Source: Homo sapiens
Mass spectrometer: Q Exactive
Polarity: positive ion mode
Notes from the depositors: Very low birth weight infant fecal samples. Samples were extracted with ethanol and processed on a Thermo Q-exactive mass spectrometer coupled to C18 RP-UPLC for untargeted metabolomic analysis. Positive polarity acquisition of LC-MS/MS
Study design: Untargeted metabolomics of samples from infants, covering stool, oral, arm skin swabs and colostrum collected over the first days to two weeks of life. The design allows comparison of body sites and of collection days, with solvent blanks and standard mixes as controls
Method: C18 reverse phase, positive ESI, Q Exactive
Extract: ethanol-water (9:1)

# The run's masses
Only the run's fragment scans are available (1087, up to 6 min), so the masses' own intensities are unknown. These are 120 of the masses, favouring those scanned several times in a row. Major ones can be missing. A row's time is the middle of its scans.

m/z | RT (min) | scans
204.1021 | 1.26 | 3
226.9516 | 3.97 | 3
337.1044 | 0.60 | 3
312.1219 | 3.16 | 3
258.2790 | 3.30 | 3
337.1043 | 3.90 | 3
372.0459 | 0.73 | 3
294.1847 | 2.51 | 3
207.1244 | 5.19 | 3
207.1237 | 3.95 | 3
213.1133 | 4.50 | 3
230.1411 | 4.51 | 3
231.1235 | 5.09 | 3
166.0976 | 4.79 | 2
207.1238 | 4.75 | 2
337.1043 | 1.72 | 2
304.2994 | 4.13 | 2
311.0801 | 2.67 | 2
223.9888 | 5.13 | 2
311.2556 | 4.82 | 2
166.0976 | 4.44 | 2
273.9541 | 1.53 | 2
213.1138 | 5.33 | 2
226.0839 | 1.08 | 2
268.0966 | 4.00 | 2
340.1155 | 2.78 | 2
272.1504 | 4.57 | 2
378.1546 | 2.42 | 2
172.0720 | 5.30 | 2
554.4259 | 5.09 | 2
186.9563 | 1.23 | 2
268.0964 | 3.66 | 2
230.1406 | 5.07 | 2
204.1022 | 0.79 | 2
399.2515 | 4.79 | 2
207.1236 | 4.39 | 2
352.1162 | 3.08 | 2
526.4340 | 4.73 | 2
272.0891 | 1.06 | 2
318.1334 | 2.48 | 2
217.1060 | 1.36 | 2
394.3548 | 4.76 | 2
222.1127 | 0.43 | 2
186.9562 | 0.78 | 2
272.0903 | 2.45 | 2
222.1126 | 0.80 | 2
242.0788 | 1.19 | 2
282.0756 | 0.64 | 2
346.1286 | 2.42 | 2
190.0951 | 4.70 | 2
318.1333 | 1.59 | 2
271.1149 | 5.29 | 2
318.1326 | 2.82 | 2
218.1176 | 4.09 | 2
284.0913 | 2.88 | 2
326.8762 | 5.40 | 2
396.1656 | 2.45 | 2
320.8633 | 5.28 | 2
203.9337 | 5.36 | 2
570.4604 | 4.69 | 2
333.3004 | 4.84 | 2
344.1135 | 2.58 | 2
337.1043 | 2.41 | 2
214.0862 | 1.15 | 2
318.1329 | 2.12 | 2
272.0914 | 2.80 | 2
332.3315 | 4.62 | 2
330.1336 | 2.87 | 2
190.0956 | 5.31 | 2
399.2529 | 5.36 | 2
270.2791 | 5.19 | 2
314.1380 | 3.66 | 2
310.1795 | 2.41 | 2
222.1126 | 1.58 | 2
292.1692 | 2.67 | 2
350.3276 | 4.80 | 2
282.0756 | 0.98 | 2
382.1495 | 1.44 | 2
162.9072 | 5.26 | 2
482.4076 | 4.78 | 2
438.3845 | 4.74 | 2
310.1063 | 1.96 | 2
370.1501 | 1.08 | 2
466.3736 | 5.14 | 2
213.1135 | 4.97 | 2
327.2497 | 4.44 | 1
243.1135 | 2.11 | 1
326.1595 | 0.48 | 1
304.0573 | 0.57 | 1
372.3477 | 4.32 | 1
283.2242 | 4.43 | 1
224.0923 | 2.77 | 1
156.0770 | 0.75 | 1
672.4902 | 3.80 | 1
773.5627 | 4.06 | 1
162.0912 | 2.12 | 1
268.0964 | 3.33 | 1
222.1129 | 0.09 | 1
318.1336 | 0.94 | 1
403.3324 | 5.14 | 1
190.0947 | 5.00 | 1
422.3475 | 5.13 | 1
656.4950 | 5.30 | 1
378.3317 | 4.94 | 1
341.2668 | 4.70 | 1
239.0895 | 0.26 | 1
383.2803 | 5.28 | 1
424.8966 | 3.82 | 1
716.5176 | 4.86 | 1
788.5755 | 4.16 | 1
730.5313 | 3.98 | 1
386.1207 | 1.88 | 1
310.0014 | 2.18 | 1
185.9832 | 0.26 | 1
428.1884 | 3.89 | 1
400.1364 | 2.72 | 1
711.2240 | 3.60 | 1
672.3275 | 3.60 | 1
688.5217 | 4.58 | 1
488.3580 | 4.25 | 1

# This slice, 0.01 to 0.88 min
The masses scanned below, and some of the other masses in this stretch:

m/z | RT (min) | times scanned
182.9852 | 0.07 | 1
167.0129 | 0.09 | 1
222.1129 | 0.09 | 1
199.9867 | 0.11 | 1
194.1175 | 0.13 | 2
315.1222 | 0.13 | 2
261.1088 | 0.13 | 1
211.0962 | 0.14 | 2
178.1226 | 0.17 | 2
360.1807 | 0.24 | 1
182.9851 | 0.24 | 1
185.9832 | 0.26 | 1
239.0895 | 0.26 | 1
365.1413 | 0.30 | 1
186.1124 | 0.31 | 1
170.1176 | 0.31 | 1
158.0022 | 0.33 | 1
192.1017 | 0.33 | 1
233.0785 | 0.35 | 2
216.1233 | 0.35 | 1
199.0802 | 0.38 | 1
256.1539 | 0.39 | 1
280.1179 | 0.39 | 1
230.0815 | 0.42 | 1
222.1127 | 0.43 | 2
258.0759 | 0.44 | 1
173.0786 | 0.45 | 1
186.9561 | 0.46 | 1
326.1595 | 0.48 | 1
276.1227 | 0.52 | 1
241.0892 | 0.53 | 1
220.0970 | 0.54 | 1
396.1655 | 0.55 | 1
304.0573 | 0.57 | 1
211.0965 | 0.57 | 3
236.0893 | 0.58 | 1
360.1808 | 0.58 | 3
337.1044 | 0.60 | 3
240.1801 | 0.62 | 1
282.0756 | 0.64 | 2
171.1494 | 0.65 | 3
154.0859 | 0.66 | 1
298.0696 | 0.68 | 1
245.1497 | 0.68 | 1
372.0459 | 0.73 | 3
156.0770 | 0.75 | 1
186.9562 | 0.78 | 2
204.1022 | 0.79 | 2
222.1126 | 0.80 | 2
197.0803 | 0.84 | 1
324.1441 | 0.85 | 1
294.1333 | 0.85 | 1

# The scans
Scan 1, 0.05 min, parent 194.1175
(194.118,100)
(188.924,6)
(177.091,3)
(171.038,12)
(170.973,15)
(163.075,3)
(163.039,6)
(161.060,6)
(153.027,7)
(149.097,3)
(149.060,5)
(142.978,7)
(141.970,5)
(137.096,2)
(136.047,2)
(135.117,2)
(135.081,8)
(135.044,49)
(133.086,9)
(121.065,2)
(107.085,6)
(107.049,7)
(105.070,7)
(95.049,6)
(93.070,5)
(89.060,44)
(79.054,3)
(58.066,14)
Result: C11H16NO2+; most likely C11H15NO2 as [M+H]+. No structure assigned.
Peak formulas, by exact mass:
- 58.066 = C3H8N+
- 79.054 = C6H7+
- 93.070 = C7H9+
- 95.049 = C6H7O+ (C5H9NO lost)
- 105.070 = C8H9+ (C3H7NO2 lost)
- 107.049 = C7H7O+ (C4H9NO lost)
- 107.085 = C8H11+ (C3H5NO2 lost)
- 121.065 = C8H9O+ (C3H7NO lost)
- 135.044 = C8H7O2+ (C3H9N lost)
- 135.081 = C9H11O+ (C2H5NO lost)
- 135.117 = C10H15+ (CHNO2 lost)
- 137.096 = C9H13O+ (C2H3NO lost)
- 149.060 = C9H9O2+ (C2H7N lost)
- 149.097 = C10H13O+ (CH3NO lost)
- 163.075 = C10H11O2+ (CH5N lost)
- 177.091 = C11H13O2+ (NH3 lost)
- 194.118 = C11H16NO2+ precursor

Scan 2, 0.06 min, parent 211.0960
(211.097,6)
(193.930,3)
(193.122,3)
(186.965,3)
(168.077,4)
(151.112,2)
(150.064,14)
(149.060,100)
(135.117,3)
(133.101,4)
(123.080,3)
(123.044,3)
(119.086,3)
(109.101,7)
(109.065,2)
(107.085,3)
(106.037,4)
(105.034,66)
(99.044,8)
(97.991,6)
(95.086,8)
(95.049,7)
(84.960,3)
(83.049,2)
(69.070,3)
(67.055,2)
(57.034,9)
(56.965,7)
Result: [M+H]+ of C11H14O4; best candidate, uncertain: 2-(2-Hydroxyethoxy)ethyl benzoate, O=C(OCCOCCO)c1ccccc1. A better scan would help confirm this.
Peak formulas, by exact mass:
- 57.034 = C3H5O+
- 95.049 = C6H7O+
- 95.086 = C7H11+
- 99.044 = C5H7O2+
- 105.034 = C7H5O+
- 109.101 = C8H13+
- 149.060 = C9H9O2+ (C2H6O2 lost)
- 211.097 = C11H15O4+ precursor
Ranked candidates for C11H14O4 [M+H]+:
- 2-(2-Hydroxyethoxy)ethyl benzoate, O=C(OCCOCCO)c1ccccc1 (51%)
- other (49%)

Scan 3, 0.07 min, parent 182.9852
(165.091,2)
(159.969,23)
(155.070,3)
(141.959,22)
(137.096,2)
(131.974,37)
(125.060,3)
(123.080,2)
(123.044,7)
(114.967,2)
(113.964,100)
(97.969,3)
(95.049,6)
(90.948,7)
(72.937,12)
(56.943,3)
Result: Likely inorganic or metal-containing ion.

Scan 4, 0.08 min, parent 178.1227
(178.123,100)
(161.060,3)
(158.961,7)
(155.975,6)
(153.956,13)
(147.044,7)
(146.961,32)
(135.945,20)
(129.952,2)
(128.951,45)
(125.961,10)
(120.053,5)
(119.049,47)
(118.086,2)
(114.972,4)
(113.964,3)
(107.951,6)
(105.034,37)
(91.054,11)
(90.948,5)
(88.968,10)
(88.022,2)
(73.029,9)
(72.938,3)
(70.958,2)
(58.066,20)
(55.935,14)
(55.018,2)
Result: [M]+ of C11H16NO, probably trimethyl(phenacyl)azanium, C[N+](C)(C)CC(=O)c1ccccc1.

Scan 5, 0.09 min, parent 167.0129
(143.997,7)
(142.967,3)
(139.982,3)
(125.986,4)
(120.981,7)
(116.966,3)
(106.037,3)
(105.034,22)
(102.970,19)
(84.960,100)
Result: Likely inorganic or metal-containing ion.

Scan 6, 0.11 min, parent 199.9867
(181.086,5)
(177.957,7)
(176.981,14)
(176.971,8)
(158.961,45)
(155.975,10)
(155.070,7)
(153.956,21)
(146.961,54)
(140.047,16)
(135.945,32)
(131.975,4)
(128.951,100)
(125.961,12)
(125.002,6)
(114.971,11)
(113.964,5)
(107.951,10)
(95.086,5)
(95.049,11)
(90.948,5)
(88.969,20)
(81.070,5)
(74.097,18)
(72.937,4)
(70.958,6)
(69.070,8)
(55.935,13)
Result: Likely inorganic or metal-containing ion.

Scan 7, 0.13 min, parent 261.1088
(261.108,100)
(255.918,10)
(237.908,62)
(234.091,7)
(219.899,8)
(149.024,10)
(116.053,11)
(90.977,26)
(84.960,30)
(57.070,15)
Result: Ion formula C13H18NaO4+; adduct and structure open. Another ion of the same compound would help confirm this.

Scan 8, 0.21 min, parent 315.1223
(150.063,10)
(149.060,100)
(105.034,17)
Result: [M+H]+ of C18H18O5, probably Diethylene glycol dibenzoate, O=C(OCCOCCOC(=O)c1ccccc1)c1ccccc1.
Peak formulas, by exact mass:
- 105.034 = C7H5O+ benzoyl
- 149.060 = C9H9O2+
Ranked candidates for C18H18O5 [M+H]+:
- Diethylene glycol dibenzoate, O=C(OCCOCCOC(=O)c1ccccc1)c1ccccc1 (84%)
- other (16%)

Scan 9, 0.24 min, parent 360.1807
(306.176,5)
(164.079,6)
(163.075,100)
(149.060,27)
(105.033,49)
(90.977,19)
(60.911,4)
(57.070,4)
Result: [M+NH4]+ of C20H22O5; best candidate, uncertain: Di(propylene glycol) dibenzoate, CC(COCC(C)OC(=O)c1ccccc1)OC(=O)c1ccccc1. Class: Benzene and substituted derivatives.
Peak formulas, by exact mass:
- 105.033 = C7H5O+
- 149.060 = C9H9O2+
- 163.075 = C10H11O2+
Ranked candidates for C20H22O5 [M+NH4]+:
- Di(propylene glycol) dibenzoate, CC(COCC(C)OC(=O)c1ccccc1)OC(=O)c1ccccc1 (61%)
- 2-(2-benzoyloxypropoxy)propyl benzoate, CC(COC(=O)c1ccccc1)OCC(C)OC(=O)c1ccccc1 (14%)
- 2-(1-benzoyloxypropan-2-yloxy)propyl benzoate, CC(COC(=O)c1ccccc1)OC(C)COC(=O)c1ccccc1 (6%)
- 3-(3-benzoyloxypropoxy)propyl benzoate, O=C(OCCCOCCCOC(=O)c1ccccc1)c1ccccc1 (4%)
- other (15%)

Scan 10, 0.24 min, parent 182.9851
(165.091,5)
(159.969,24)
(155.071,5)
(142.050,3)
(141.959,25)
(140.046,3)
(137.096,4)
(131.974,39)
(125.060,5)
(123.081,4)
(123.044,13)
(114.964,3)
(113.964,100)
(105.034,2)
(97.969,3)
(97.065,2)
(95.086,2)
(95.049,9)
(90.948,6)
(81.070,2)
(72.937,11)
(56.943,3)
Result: Likely inorganic or metal-containing ion.

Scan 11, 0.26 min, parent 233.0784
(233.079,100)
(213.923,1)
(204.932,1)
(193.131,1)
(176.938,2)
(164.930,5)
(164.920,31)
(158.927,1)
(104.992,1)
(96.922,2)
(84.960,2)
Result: Ion formula C11H14NaO4+; adduct and structure open. Another ion of the same compound would help confirm this.

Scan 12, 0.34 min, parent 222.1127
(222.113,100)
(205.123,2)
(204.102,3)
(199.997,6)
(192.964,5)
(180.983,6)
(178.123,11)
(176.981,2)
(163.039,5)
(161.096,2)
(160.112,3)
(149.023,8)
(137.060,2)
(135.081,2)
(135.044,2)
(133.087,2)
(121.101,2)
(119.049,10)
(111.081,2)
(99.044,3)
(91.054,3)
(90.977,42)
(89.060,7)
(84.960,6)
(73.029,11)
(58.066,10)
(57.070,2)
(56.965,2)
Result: Tentative composition C12H16NO3+.

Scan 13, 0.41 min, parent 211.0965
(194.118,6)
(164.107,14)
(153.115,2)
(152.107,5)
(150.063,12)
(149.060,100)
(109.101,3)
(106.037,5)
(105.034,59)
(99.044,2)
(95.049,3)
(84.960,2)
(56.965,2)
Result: [M+H]+ of C11H14O4; best candidate, uncertain: 2-(2-Hydroxyethoxy)ethyl benzoate, O=C(OCCOCCO)c1ccccc1.
Peak formulas, by exact mass:
- 105.034 = C7H5O+
- 149.060 = C9H9O2+ (C2H6O2 lost)
Ranked candidates for C11H14O4 [M+H]+:
- 2-(2-Hydroxyethoxy)ethyl benzoate, O=C(OCCOCCO)c1ccccc1 (61%)
- other (39%)

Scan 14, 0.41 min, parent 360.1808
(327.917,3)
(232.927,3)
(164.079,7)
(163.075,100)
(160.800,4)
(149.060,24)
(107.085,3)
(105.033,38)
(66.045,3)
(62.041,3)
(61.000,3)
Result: [M+NH4]+ of C20H22O5; best candidate, uncertain: Di(propylene glycol) dibenzoate, CC(COCC(C)OC(=O)c1ccccc1)OC(=O)c1ccccc1. Class: Benzene and substituted derivatives.
Peak formulas, by exact mass:
- 105.033 = C7H5O+
- 149.060 = C9H9O2+
- 163.075 = C10H11O2+
Ranked candidates for C20H22O5 [M+NH4]+:
- Di(propylene glycol) dibenzoate, CC(COCC(C)OC(=O)c1ccccc1)OC(=O)c1ccccc1 (61%)
- 2-(2-benzoyloxypropoxy)propyl benzoate, CC(COC(=O)c1ccccc1)OCC(C)OC(=O)c1ccccc1 (14%)
- 2-(1-benzoyloxypropan-2-yloxy)propyl benzoate, CC(COC(=O)c1ccccc1)OC(C)COC(=O)c1ccccc1 (6%)
- 3-(3-benzoyloxypropoxy)propyl benzoate, O=C(OCCCOCCCOC(=O)c1ccccc1)c1ccccc1 (4%)
- other (15%)

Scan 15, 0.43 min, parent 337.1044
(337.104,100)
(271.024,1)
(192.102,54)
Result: Ion formula C18H18NaO5+; adduct and structure open. Another ion of the same compound would help confirm this.

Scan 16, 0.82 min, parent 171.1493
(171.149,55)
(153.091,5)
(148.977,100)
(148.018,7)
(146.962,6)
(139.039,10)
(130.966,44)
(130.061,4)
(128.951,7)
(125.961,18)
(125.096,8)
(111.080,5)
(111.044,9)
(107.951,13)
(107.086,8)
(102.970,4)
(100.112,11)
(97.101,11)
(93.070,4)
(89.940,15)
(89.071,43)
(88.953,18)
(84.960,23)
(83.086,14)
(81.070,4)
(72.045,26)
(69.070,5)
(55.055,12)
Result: Tentative composition C9H19N2O+. Some main peaks are unassigned, so the spectrum may be mixed.

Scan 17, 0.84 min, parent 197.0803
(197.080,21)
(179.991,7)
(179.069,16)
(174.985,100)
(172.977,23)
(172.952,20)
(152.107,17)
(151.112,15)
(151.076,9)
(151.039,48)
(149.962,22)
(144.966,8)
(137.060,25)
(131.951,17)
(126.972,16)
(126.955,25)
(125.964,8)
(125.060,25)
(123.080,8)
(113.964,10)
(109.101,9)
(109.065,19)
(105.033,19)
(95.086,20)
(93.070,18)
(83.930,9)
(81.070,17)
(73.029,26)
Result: Ion formula C10H13O4+; adduct and structure open.

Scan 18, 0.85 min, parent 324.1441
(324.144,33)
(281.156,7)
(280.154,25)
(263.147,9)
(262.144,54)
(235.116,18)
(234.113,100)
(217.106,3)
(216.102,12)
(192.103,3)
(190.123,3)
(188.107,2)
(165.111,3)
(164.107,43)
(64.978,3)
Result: Tentative composition C16H22NO6+.
Peak formulas, by exact mass:
- 164.107 = C10H14NO+
- 216.102 = C13H14NO2+
- 234.113 = C13H16NO3+ (C3H6O3 lost)
- 262.144 = C15H20NO3+ (CH2O3 lost)
- 280.154 = C15H22NO4+ (CO2 lost)
- 324.144 = C16H22NO6+ precursor

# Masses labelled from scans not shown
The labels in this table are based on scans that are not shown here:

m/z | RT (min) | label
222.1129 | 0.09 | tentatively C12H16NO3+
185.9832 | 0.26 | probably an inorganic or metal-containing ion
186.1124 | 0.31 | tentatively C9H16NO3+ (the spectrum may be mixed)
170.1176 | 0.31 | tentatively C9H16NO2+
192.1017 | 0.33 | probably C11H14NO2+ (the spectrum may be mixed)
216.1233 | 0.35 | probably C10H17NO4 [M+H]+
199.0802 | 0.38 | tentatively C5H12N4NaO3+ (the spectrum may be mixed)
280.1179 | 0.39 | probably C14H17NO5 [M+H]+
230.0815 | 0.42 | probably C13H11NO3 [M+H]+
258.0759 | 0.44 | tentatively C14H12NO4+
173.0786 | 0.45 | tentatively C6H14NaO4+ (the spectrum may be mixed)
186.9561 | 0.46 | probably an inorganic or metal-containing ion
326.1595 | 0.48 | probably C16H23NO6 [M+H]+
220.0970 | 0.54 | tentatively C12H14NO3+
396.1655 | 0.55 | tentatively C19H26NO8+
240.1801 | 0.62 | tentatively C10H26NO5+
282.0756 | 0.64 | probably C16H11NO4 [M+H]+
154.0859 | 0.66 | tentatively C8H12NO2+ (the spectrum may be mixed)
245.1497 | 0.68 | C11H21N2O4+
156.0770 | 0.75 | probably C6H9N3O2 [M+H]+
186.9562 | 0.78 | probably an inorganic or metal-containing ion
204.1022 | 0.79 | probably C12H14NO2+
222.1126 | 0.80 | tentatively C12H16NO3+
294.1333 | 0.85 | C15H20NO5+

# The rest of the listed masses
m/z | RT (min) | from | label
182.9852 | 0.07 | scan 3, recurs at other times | probably an inorganic or metal-containing ion (perhaps background, or a peak's tail)
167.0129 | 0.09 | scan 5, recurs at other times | probably an inorganic or metal-containing ion (perhaps background, or a peak's tail)
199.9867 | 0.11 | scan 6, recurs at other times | probably an inorganic or metal-containing ion (perhaps background, or a peak's tail)
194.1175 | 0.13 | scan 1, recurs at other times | probably C11H15NO2 [M+H]+ (perhaps background, or a peak's tail)
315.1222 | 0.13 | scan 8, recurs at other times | likely Diethylene glycol dibenzoate, C18H18O5 [M+H]+, usually a lab contaminant (perhaps background, or a peak's tail)
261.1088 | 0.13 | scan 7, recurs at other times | probably C13H18NaO4+ (perhaps background, or a peak's tail)
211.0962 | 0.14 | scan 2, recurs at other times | tentatively 2-(2-Hydroxyethoxy)ethyl benzoate, C11H14O4 [M+H]+, usually a lab contaminant (perhaps background, or a peak's tail)
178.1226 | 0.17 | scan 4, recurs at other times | likely trimethyl(phenacyl)azanium, C11H16NO [M]+ (perhaps background, or a peak's tail)
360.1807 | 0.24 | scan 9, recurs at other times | tentatively Di(propylene glycol) dibenzoate, C20H22O5 [M+NH4]+, usually a lab contaminant (perhaps background, or a peak's tail)
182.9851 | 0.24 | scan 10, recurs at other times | probably an inorganic or metal-containing ion (perhaps background, or a peak's tail)
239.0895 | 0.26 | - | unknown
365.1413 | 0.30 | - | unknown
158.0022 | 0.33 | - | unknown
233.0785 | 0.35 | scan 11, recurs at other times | probably C11H14NaO4+ (perhaps background, or a peak's tail)
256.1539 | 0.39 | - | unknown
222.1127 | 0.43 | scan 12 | tentatively C12H16NO3+
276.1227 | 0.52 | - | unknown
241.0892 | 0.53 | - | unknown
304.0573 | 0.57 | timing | probably [M+Na]+ of the molecule that gives 282.0756 (C16H11NO4)
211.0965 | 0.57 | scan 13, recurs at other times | tentatively 2-(2-Hydroxyethoxy)ethyl benzoate, C11H14O4 [M+H]+, usually a lab contaminant (perhaps background, or a peak's tail)
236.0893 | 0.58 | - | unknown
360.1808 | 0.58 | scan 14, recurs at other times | tentatively Di(propylene glycol) dibenzoate, C20H22O5 [M+NH4]+, usually a lab contaminant (perhaps background, or a peak's tail)
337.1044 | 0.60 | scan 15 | probably C18H18NaO5+
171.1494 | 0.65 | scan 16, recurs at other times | tentatively C9H19N2O+ (the spectrum may be mixed) (perhaps background, or a peak's tail)
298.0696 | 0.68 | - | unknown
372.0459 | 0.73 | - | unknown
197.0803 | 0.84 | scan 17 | probably C10H13O4+
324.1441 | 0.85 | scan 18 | tentatively C16H22NO6+

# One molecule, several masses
- At 0.64 min, 2 masses probably come from one molecule, C16H11NO4: 282.0756 [M+H]+ and 304.0573 [M+Na]+.